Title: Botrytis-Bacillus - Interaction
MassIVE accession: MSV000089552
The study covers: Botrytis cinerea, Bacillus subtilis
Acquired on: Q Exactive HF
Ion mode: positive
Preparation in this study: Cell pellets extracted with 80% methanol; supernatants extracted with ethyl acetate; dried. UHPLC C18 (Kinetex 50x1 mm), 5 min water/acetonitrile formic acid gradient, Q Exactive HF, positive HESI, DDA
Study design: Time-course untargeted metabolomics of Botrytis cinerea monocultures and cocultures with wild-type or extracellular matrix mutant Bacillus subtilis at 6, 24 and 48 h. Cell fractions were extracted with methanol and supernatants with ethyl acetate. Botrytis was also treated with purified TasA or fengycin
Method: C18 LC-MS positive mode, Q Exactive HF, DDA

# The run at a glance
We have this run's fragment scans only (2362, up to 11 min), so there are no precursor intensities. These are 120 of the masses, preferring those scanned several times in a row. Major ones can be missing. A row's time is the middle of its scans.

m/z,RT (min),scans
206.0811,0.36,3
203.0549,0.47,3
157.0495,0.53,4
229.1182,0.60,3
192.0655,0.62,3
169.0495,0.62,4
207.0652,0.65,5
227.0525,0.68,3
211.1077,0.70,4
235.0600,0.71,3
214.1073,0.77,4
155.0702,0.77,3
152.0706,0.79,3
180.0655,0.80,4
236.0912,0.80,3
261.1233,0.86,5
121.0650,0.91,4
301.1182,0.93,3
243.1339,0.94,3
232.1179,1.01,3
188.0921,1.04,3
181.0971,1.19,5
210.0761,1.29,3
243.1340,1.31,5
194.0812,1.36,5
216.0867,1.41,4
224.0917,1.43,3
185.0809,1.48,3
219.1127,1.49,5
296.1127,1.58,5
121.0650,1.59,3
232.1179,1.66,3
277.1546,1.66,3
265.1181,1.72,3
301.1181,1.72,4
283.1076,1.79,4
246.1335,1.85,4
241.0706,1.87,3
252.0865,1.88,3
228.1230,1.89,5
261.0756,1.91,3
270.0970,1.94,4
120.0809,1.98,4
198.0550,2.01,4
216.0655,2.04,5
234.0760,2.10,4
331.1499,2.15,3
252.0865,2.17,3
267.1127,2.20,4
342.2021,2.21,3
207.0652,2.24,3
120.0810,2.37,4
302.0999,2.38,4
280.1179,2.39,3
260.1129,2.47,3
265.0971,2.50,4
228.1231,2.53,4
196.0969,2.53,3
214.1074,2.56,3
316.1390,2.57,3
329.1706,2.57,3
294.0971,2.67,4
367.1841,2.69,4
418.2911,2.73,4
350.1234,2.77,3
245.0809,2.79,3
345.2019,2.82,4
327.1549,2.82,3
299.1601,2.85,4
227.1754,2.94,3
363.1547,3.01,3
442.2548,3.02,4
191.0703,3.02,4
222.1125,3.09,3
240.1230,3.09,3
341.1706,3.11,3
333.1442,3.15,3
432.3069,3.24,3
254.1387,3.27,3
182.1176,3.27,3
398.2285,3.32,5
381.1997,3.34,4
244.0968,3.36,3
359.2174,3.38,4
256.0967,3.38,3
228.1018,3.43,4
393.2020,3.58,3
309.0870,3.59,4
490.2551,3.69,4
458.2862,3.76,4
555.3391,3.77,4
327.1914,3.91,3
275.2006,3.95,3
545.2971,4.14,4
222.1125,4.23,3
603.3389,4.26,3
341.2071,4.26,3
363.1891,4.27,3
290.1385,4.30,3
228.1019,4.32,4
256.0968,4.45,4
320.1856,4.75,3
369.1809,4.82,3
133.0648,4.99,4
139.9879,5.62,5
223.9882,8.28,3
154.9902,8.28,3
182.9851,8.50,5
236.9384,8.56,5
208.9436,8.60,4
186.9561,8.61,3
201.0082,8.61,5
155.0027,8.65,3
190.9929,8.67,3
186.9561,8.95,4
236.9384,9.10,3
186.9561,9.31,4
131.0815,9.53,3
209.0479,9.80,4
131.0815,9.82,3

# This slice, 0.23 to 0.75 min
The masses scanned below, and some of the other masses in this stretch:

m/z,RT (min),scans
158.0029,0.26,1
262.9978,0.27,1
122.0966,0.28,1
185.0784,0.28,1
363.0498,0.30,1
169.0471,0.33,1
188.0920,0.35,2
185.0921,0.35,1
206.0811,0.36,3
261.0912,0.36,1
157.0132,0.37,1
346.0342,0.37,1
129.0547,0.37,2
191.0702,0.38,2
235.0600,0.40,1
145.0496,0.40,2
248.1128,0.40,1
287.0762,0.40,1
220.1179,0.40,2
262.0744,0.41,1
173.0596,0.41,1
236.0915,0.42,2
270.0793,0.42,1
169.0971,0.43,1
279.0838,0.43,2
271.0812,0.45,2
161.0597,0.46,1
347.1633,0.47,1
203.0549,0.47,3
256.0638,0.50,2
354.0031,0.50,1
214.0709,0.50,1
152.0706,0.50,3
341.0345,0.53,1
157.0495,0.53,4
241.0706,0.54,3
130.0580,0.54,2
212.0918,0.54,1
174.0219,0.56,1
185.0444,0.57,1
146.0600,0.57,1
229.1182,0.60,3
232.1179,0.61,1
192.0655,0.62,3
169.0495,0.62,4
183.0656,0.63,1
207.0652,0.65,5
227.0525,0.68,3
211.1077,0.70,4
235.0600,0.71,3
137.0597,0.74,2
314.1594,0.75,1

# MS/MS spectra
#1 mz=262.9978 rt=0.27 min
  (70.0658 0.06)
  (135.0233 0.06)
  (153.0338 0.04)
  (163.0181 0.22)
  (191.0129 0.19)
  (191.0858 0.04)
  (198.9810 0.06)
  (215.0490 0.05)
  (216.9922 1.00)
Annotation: Precursor loses CH2O2 to 216.9922. No confident formula. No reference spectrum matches.

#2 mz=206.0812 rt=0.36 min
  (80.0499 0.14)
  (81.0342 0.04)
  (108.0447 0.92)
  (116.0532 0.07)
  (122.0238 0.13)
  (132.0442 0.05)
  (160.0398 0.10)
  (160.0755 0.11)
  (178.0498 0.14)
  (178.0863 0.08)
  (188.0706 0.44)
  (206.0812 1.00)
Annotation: Composition C11H12NO3+; not identified further. (p = 0.99).
Peak formulas, by exact mass:
- m/z 206.0812 precursor
- m/z 188.0706 C11H10NO2+ (H2O lost)
- m/z 178.0863 C10H12NO2+ (CO lost)
- m/z 178.0498 C9H8NO3+ (C2H4 lost)
- m/z 160.0755 C10H10NO+ (CH2O2 lost)
- m/z 160.0398 C9H6NO2+ (C2H6O lost)
- m/z 132.0442 C8H6NO+ (C3H6O2 lost)
- m/z 122.0238 C6H4NO2+ (C5H8O lost)
- m/z 108.0447 C6H6NO+ (C5H6O2 lost)
- m/z 81.0342 C5H5O+ (C6H7NO2 lost)
- m/z 80.0499 C5H6N+ (C6H6O3 lost)

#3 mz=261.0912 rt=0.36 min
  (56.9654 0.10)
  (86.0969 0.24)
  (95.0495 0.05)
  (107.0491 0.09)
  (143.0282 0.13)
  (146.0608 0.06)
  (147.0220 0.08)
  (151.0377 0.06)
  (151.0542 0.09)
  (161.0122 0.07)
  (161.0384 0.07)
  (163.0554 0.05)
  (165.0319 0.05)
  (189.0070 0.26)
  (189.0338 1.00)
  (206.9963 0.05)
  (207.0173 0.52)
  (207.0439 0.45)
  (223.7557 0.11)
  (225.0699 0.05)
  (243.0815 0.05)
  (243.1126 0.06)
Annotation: By mass alone: 107.0491 C7H7O+, 86.0969 C5H12N+. Possible markers: 86.0969 (leucine or isoleucine immonium). No confident formula. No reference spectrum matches.

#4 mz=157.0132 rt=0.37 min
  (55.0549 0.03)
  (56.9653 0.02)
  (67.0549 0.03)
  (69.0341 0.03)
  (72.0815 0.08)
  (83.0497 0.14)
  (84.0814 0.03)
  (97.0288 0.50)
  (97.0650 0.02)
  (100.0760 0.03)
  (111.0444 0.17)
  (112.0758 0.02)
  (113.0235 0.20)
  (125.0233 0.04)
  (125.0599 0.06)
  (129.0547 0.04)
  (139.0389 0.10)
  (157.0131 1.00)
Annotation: C6H5O5+; most likely C6H4O5 as [M+H]+. No structure assigned. (p = 0.76).
Peak formulas, by exact mass:
- m/z 157.0131 precursor
- m/z 113.0235 C5H5O3+ (CO2 lost)
- m/z 69.0341 C4H5O+ (C2O4 lost)

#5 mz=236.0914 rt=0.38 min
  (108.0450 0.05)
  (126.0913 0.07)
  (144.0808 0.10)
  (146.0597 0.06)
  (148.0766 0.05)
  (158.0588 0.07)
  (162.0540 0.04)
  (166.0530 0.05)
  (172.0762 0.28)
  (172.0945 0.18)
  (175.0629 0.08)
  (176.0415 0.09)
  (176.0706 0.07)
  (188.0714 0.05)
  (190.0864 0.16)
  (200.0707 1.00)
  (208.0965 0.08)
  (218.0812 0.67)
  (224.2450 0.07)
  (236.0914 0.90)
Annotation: Composition C12H14NO4+; not identified further. (p = 1.00).
Peak formulas, by exact mass:
- m/z 236.0914 precursor
- m/z 218.0812 C12H12NO3+ (H2O lost)
- m/z 208.0965 C11H14NO3+ (CO lost)
- m/z 200.0707 C12H10NO2+ (2 H2O lost)
- m/z 190.0864 C11H12NO2+ (CH2O2 lost)
- m/z 188.0714 C11H10NO2+ (CH4O2 lost)
- m/z 176.0706 C10H10NO2+ (C2H4O2 lost)
- m/z 172.0762 C11H10NO+ (CH2O2 + H2O lost)
- m/z 148.0766 C9H10NO+ (C3H4O3 lost)
- m/z 146.0597 C9H8NO+ (C3H6O3 lost)
- m/z 144.0808 C10H10N+ (C2H4O4 lost)
- m/z 108.0450 C6H6NO+ (C6H8O3 lost)

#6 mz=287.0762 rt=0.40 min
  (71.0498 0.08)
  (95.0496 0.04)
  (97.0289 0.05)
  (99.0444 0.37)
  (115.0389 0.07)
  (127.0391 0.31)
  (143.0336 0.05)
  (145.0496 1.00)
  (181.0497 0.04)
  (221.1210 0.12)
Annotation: Ion formula probably C12H15O8+. (p = 0.66).
Peak formulas, by exact mass:
- m/z 181.0497 C9H9O4+ (C3H6O4 lost)
- m/z 145.0496 C6H9O4+ (C6H6O4 lost)
- m/z 143.0336 C6H7O4+ (C6H8O4 lost)
- m/z 127.0391 C6H7O3+ (C6H8O5 lost)
- m/z 115.0389 C5H7O3+ (C7H8O5 lost)
- m/z 99.0444 C5H7O2+ (C7H8O6 lost)
- m/z 97.0289 C5H5O2+ (C7H10O6 lost)
- m/z 95.0496 C6H7O+ (C6H8O7 lost)
- m/z 71.0498 C4H7O+

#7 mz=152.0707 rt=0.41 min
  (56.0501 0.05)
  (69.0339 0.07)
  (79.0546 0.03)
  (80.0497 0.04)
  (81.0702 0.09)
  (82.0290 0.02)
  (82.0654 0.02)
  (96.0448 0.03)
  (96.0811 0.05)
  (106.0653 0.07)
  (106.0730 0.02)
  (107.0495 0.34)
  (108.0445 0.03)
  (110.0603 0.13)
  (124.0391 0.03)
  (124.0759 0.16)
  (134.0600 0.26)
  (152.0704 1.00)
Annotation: Composition C8H10NO2+; not identified further. (p = 1.00).
Peak formulas, by exact mass:
- m/z 152.0704 precursor
- m/z 134.0600 C8H8NO+ (H2O lost)
- m/z 124.0759 C7H10NO+ (CO lost)
- m/z 124.0391 C6H6NO2+ (C2H4 lost)
- m/z 110.0603 C6H8NO+ (C2H2O lost)
- m/z 108.0445 C6H6NO+ (C2H4O lost)
- m/z 107.0495 C7H7O+ (CH3NO lost)
- m/z 106.0653 C7H8N+ (CH2O2 lost)
- m/z 96.0811 C6H10N+ (C2O2 lost)
- m/z 96.0448 C5H6NO+ (C3H4O lost)
- m/z 82.0654 C5H8N+ (C3H2O2 lost)
- m/z 82.0290 C4H4NO+ (C4H6O lost)
- m/z 81.0702 C6H9+ (C2HNO2 lost)
- m/z 80.0497 C5H6N+ (C3H4O2 lost)
- m/z 79.0546 C6H7+ (C2H3NO2 lost)
- m/z 69.0339 C4H5O+ (C4H5NO lost)
- m/z 56.0501 C3H6N+ (C5H4O2 lost)

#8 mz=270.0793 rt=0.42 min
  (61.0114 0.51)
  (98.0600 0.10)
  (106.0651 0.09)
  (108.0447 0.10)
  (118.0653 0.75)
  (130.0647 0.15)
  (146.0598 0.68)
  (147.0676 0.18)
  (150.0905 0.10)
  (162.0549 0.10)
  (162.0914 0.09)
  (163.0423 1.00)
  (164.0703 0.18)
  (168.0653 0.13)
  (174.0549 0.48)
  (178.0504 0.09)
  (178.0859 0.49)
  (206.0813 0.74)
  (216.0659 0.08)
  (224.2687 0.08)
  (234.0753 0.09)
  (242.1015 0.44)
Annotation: Ion formula probably C12H16NO4S+. (p = 0.50).
Peak formulas, by exact mass:
- m/z 216.0659 C12H10NO3+
- m/z 206.0813 C11H12NO3+ (CH4OS lost)
- m/z 178.0859 C10H12NO2+ (C2H4O2S lost)
- m/z 178.0504 C9H8NO3+ (C3H8OS lost)
- m/z 174.0549 C10H8NO2+
- m/z 168.0653 C8H10NO3+ (C4H6OS lost)
- m/z 164.0703 C9H10NO2+ (C3H6O2S lost)
- m/z 163.0423 C6H11O3S+ (C6H5NO lost)
- m/z 162.0914 C10H12NO+ (C2H4O3S lost)
- m/z 162.0549 C9H8NO2+ (C3H8O2S lost)
- m/z 147.0676 C9H9NO+•
- m/z 146.0598 C9H8NO+ (C3H8O3S lost)
- m/z 130.0647 C9H8N+ (C3H8O4S lost)
- m/z 118.0653 C8H8N+ (C4H8O4S lost)
- m/z 108.0447 C6H6NO+ (C6H10O3S lost)
- m/z 106.0651 C7H8N+ (C5H8O4S lost)
- m/z 98.0600 C5H8NO+ (C7H8O3S lost)
- m/z 61.0114 C2H5S+

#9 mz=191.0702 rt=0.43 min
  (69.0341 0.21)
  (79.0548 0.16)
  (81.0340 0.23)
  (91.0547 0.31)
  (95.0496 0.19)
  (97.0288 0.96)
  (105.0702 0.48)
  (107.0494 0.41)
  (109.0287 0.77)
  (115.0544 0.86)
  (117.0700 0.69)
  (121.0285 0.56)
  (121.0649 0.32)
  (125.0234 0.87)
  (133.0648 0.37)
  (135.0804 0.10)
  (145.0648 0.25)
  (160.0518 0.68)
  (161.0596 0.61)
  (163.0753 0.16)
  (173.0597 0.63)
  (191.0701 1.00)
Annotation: Composition C11H11O3+; not identified further. (p = 1.00).
Peak formulas, by exact mass:
- m/z 191.0701 precursor
- m/z 173.0597 C11H9O2+ (H2O lost)
- m/z 163.0753 C10H11O2+ (CO lost)
- m/z 161.0596 C10H9O2+ (CH2O lost)
- m/z 160.0518 C10H8O2+•
- m/z 145.0648 C10H9O+ (CH2O2 lost)
- m/z 135.0804 C9H11O+ (C2O2 lost)
- m/z 133.0648 C9H9O+ (C2H2O2 lost)
- m/z 125.0234 C6H5O3+ (C5H6 lost)
- m/z 121.0649 C8H9O+ (C3H2O2 lost)
- m/z 121.0285 C7H5O2+ (C4H6O lost)
- m/z 117.0700 C9H9+ (C2H2O3 lost)
- m/z 115.0544 C9H7+ (C2H4O3 lost)
- m/z 109.0287 C6H5O2+ (C5H6O lost)
- m/z 107.0494 C7H7O+ (C4H4O2 lost)
- m/z 105.0702 C8H9+ (C3H2O3 lost)
- m/z 97.0288 C5H5O2+ (C6H6O lost)
- m/z 95.0496 C6H7O+ (C5H4O2 lost)
- m/z 91.0547 C7H7+ (C4H4O3 lost)
- m/z 81.0340 C5H5O+ (C6H6O2 lost)
- m/z 79.0548 C6H7+ (C5H4O3 lost)
- m/z 69.0341 C4H5O+ (C7H6O2 lost)

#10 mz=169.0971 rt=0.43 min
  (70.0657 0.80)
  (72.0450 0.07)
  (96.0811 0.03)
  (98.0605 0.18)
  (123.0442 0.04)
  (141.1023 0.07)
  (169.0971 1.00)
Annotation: Likely Cyclo(-Ala-Pro), CC1N=C(O)C2CCCN2C1=O (C8H12N2O2, [M+H]+). (p = 0.70).
Peak formulas, by exact mass:
- m/z 169.0971 precursor
- m/z 141.1023 C7H13N2O+ (CO lost)
- m/z 123.0442 C7H7O2+ (CH6N2 lost)
- m/z 98.0605 C5H8NO+ (C3H5NO lost)
- m/z 96.0811 C6H10N+ (C2H3NO2 lost)
- m/z 72.0450 C3H6NO+ (C5H7NO lost)
- m/z 70.0657 C4H8N+ pyrrolinium (proline/pyrrolidine immonium)
Candidates for C8H12N2O2 [M+H]+, with the chance of each:
- Cyclo(-Ala-Pro), CC1N=C(O)C2CCCN2C1=O, p=0.70
- something else, p=0.30

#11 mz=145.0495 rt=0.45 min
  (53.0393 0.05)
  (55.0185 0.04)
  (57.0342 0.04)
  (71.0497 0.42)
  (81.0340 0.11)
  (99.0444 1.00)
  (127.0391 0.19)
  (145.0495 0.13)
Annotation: Composition C6H9O4+; not identified further. Possibly formed in the source. (p = 1.00).
Peak formulas, by exact mass:
- m/z 145.0495 precursor
- m/z 127.0391 C6H7O3+ (H2O lost)
- m/z 99.0444 C5H7O2+ (CH2O2 lost)
- m/z 81.0340 C5H5O+ (CH2O2 + H2O lost)
- m/z 71.0497 C4H7O+ (C2H2O3 lost)
- m/z 57.0342 C3H5O+ (C3H4O3 lost)
- m/z 55.0185 C3H3O+ (C3H6O3 lost)
- m/z 53.0393 C4H5+ (C2H4O4 lost)

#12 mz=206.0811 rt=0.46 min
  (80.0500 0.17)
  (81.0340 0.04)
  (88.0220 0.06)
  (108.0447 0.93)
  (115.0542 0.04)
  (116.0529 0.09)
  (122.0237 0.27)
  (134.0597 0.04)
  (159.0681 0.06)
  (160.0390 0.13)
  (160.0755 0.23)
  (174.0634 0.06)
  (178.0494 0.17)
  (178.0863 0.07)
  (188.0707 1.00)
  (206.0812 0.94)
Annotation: Composition C11H12NO3+; not identified further. (p = 0.99).
Peak formulas, by exact mass:
- m/z 206.0812 precursor
- m/z 188.0707 C11H10NO2+ (H2O lost)
- m/z 178.0863 C10H12NO2+ (CO lost)
- m/z 178.0494 C9H8NO3+ (C2H4 lost)
- m/z 160.0755 C10H10NO+ (CH2O2 lost)
- m/z 160.0390 C9H6NO2+ (C2H6O lost)
- m/z 134.0597 C8H8NO+ (C3H4O2 lost)
- m/z 122.0237 C6H4NO2+ (C5H8O lost)
- m/z 115.0542 C9H7+ (C2H5NO3 lost)
- m/z 108.0447 C6H6NO+ (C5H6O2 lost)
- m/z 81.0340 C5H5O+ (C6H7NO2 lost)
- m/z 80.0500 C5H6N+ (C6H6O3 lost)

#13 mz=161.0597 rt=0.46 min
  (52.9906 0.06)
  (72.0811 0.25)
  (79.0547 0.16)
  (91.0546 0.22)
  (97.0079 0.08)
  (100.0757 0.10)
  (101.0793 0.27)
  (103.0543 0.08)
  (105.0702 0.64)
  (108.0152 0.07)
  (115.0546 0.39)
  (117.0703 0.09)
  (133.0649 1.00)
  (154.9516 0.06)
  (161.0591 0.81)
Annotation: C10H9O2+; most likely C10H8O2 as [M+H]+. No structure assigned. (p = 0.89).
Peak formulas, by exact mass:
- m/z 161.0591 precursor
- m/z 133.0649 C9H9O+ (CO lost)
- m/z 117.0703 C9H9+ (CO2 lost)
- m/z 115.0546 C9H7+ (CH2O2 lost)
- m/z 105.0702 C8H9+ (C2O2 lost)
- m/z 103.0543 C8H7+ (C2H2O2 lost)
- m/z 91.0546 C7H7+ (C3H2O2 lost)
- m/z 79.0547 C6H7+ (C4H2O2 lost)

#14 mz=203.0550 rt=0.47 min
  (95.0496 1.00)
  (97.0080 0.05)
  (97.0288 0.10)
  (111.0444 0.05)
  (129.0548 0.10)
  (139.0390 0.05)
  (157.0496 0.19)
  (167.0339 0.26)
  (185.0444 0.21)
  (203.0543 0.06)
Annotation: Level 3: related to the [M+H-2H2O]+ ion of Quinic acid, O=C(O)C1(O)CC(O)C(O)C(O)C1, with +CH2O2 (+46.0055 Da). Ion formula C8H11O6+. The link is tentative.
Peak formulas, by exact mass:
- m/z 203.0543 precursor
- m/z 185.0444 C8H9O5+ (H2O lost)
- m/z 167.0339 C8H7O4+ (2 H2O lost)
- m/z 157.0496 C7H9O4+ (CH2O2 lost)
- m/z 139.0390 C7H7O3+ (CH2O2 + H2O lost)
- m/z 129.0548 C6H9O3+ (C2H2O3 lost)
- m/z 111.0444 C6H7O2+ (C2H4O4 lost)
- m/z 95.0496 C6H7O+ (C2H4O5 lost)

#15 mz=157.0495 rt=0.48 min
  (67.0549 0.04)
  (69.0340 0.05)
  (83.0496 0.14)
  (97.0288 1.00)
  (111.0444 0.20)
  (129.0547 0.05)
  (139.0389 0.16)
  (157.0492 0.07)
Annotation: Composition C7H9O4+; not identified further. (p = 1.00).
Peak formulas, by exact mass:
- m/z 157.0492 precursor
- m/z 139.0389 C7H7O3+ (H2O lost)
- m/z 129.0547 C6H9O3+ (CO lost)
- m/z 111.0444 C6H7O2+ (CH2O2 lost)
- m/z 97.0288 C5H5O2+ (C2H4O2 lost)
- m/z 83.0496 C5H7O+ (C2H2O3 lost)
- m/z 69.0340 C4H5O+ (C3H4O3 lost)
- m/z 67.0549 C5H7+ (C2H2O4 lost)

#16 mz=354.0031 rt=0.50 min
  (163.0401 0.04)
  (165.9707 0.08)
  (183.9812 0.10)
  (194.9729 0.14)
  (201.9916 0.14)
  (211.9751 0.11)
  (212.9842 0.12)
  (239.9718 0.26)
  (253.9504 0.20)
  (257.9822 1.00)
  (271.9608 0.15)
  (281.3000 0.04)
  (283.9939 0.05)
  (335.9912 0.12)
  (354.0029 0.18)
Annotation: Likely inorganic or metal-containing ion. (p = 0.65)

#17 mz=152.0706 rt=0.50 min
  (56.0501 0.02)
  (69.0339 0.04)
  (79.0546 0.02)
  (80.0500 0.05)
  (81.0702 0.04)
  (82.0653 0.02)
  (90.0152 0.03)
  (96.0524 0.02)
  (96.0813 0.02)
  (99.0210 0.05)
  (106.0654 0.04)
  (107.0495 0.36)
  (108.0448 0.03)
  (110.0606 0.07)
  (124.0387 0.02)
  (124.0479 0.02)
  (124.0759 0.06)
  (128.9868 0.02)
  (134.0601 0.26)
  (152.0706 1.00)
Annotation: Elutes with scan 10, and together they fit one molecule, C8H12N2O2, as [M+H]+ there and [M+H-NH3]+ here. That would make the ion C8H10NO2+.
Peak formulas, by exact mass:
- m/z 152.0706 precursor
- m/z 134.0601 C8H8NO+ (H2O lost)
- m/z 124.0759 C7H10NO+ (CO lost)
- m/z 124.0387 C6H6NO2+ (C2H4 lost)
- m/z 110.0606 C6H8NO+ (C2H2O lost)
- m/z 108.0448 C6H6NO+ (C2H4O lost)
- m/z 107.0495 C7H7O+ (CH3NO lost)
- m/z 106.0654 C7H8N+ (CH2O2 lost)
- m/z 96.0813 C6H10N+ (C2O2 lost)
- m/z 82.0653 C5H8N+ (C3H2O2 lost)
- m/z 81.0702 C6H9+ (C2HNO2 lost)
- m/z 80.0500 C5H6N+ (C3H4O2 lost)
- m/z 79.0546 C6H7+ (C2H3NO2 lost)
- m/z 69.0339 C4H5O+ (C4H5NO lost)
- m/z 56.0501 C3H6N+ (C5H4O2 lost)

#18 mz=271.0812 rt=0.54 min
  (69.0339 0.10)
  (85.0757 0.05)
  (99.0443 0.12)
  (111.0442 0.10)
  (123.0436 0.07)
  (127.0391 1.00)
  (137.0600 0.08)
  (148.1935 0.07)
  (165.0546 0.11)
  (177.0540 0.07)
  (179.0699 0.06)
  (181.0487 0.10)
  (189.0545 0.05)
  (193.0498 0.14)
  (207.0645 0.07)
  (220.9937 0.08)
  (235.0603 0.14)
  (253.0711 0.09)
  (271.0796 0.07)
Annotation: Composition C12H15O7+; not identified further. (p = 0.98).
Peak formulas, by exact mass:
- m/z 271.0796 precursor
- m/z 253.0711 C12H13O6+ (H2O lost)
- m/z 235.0603 C12H11O5+ (2 H2O lost)
- m/z 193.0498 C10H9O4+ (C2H6O3 lost)
- m/z 189.0545 C11H9O3+
- m/z 179.0699 C10H11O3+ (C2H4O4 lost)
- m/z 165.0546 C9H9O3+ (C3H6O4 lost)
- m/z 137.0600 C8H9O2+ (C4H6O5 lost)
- m/z 127.0391 C6H7O3+ (C6H8O4 lost)
- m/z 123.0436 C7H7O2+ (C5H8O5 lost)
- m/z 111.0442 C6H7O2+ (C6H8O5 lost)
- m/z 99.0443 C5H7O2+ (C7H8O5 lost)
- m/z 69.0339 C4H5O+

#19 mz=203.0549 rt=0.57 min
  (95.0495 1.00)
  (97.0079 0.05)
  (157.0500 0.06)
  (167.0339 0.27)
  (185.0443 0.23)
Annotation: Level 3: related to the [M+H-2H2O]+ ion of Quinic acid, O=C(O)C1(O)CC(O)C(O)C(O)C1, with +CH2O2 (+46.0055 Da). That gives C8H11O6+. Treat the relationship as a lead only.
Peak formulas, by exact mass:
- m/z 185.0443 C8H9O5+ (H2O lost)
- m/z 167.0339 C8H7O4+ (2 H2O lost)
- m/z 157.0500 C7H9O4+ (CH2O2 lost)
- m/z 95.0495 C6H7O+ (C2H4O5 lost)

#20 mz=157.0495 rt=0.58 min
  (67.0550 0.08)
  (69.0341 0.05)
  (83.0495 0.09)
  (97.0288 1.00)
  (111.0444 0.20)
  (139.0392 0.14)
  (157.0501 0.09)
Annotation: C7H9O4+; most likely C7H8O4 as [M+H]+. No structure assigned. (p = 0.85).
Peak formulas, by exact mass:
- m/z 157.0501 precursor
- m/z 139.0392 C7H7O3+ (H2O lost)
- m/z 111.0444 C6H7O2+ (CH2O2 lost)
- m/z 97.0288 C5H5O2+ (C2H4O2 lost)
- m/z 83.0495 C5H7O+ (C2H2O3 lost)
- m/z 69.0341 C4H5O+ (C3H4O3 lost)
- m/z 67.0550 C5H7+ (C2H2O4 lost)

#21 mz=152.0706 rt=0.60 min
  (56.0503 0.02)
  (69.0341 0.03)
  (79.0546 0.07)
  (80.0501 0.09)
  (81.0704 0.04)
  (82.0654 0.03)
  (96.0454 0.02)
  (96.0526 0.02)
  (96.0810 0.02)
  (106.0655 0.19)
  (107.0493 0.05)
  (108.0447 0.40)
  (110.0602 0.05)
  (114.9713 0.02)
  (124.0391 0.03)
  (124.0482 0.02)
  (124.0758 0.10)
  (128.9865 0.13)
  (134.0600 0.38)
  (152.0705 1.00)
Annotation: Appears at about the same time as scan 10, and the two masses fit one molecule, C8H12N2O2, as [M+H]+ there and [M+H-NH3]+ here. That would make the ion C8H10NO2+.
Peak formulas, by exact mass:
- m/z 152.0705 precursor
- m/z 134.0600 C8H8NO+ (H2O lost)
- m/z 124.0758 C7H10NO+ (CO lost)
- m/z 124.0391 C6H6NO2+ (C2H4 lost)
- m/z 110.0602 C6H8NO+ (C2H2O lost)
- m/z 108.0447 C6H6NO+ (C2H4O lost)
- m/z 107.0493 C7H7O+ (CH3NO lost)
- m/z 106.0655 C7H8N+ (CH2O2 lost)
- m/z 96.0810 C6H10N+ (C2O2 lost)
- m/z 96.0454 C5H6NO+ (C3H4O lost)
- m/z 82.0654 C5H8N+ (C3H2O2 lost)
- m/z 81.0704 C6H9+ (C2HNO2 lost)
- m/z 80.0501 C5H6N+ (C3H4O2 lost)
- m/z 79.0546 C6H7+ (C2H3NO2 lost)
- m/z 69.0341 C4H5O+ (C4H5NO lost)
- m/z 56.0503 C3H6N+ (C5H4O2 lost)

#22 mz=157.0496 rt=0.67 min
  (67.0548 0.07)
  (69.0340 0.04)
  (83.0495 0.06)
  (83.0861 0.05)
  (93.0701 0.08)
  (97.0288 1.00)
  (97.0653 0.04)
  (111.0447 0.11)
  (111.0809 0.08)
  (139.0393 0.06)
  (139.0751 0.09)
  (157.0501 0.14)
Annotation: C7H9O4+; most likely C7H8O4 as [M+H]+. No structure assigned. (p = 0.85).
Peak formulas, by exact mass:
- m/z 157.0501 precursor
- m/z 139.0393 C7H7O3+ (H2O lost)
- m/z 111.0447 C6H7O2+ (CH2O2 lost)
- m/z 97.0288 C5H5O2+ (C2H4O2 lost)
- m/z 83.0495 C5H7O+ (C2H2O3 lost)
- m/z 69.0340 C4H5O+ (C3H4O3 lost)
- m/z 67.0548 C5H7+ (C2H2O4 lost)

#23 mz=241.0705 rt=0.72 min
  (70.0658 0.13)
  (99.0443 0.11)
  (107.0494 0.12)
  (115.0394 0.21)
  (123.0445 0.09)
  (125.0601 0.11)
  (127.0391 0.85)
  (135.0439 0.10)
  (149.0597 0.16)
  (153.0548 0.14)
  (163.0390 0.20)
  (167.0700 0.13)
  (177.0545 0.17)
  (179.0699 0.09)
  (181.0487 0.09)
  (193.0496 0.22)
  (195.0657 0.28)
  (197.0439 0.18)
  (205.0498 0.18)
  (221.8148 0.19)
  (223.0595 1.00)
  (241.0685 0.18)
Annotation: Precursor loses H2O to 223.0595, 2 H2O to 205.0498, CH2O2 to 195.0657, CH2O2 + H2O to 177.0545. By mass alone: 153.0548 C8H9O3+, 127.0391 C6H7O3+, 125.0601 C7H9O2+, 123.0445 C7H7O2+, 115.0394 C5H7O3+, 107.0494 C7H7O+, 99.0443 C5H7O2+, 70.0658 C4H8N+. No confident formula. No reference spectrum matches.

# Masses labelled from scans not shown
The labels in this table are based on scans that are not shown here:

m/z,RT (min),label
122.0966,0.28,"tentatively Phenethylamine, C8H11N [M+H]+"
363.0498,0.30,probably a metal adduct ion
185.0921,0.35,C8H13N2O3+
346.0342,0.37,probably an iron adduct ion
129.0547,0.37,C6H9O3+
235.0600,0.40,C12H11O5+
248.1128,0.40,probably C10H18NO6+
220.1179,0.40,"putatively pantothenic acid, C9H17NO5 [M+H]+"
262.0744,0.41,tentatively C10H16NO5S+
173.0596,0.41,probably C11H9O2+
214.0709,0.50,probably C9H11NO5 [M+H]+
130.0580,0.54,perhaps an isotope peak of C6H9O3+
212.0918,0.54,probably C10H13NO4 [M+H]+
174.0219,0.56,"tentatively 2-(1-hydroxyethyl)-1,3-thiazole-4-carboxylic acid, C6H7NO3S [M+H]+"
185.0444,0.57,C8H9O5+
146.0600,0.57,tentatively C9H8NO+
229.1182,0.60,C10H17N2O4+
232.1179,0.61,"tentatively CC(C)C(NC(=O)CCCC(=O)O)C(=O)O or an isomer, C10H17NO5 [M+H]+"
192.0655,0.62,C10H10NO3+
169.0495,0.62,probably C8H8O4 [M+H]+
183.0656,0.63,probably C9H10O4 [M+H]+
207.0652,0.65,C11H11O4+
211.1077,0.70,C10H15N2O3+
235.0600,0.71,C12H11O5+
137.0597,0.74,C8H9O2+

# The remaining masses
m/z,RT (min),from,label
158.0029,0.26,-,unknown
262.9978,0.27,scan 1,unknown
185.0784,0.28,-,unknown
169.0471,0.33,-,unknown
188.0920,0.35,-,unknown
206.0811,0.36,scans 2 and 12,C11H12NO3+
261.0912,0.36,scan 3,unknown
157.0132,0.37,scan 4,probably C6H4O5 [M+H]+
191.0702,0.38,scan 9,C11H11O3+
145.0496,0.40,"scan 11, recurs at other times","C6H9O4+ (perhaps background, or a peak's tail)"
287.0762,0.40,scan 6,tentatively C12H15O8+
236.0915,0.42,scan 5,C12H14NO4+
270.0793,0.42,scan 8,tentatively C12H16NO4S+
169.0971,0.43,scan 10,"likely Cyclo(-Ala-Pro), C8H12N2O2 [M+H]+"
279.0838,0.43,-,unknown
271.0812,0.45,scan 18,C12H15O7+
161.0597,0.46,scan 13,probably C10H8O2 [M+H]+
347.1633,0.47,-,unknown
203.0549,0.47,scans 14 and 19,C8H11O6+
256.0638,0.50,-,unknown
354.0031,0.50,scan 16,probably an inorganic or metal-containing ion
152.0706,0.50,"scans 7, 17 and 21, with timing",probably [M+H-NH3]+ of the molecule that gives 169.0971 (likely Cyclo(-Ala-Pro))
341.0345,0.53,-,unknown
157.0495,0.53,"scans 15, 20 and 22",probably C7H8O4 [M+H]+
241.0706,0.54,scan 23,unknown
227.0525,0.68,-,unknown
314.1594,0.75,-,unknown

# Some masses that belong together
- At 0.43 min, 2 masses probably come from one molecule, likely Cyclo(-Ala-Pro) (C8H12N2O2): 169.0971 [M+H]+ and 152.0706 [M+H-NH3]+.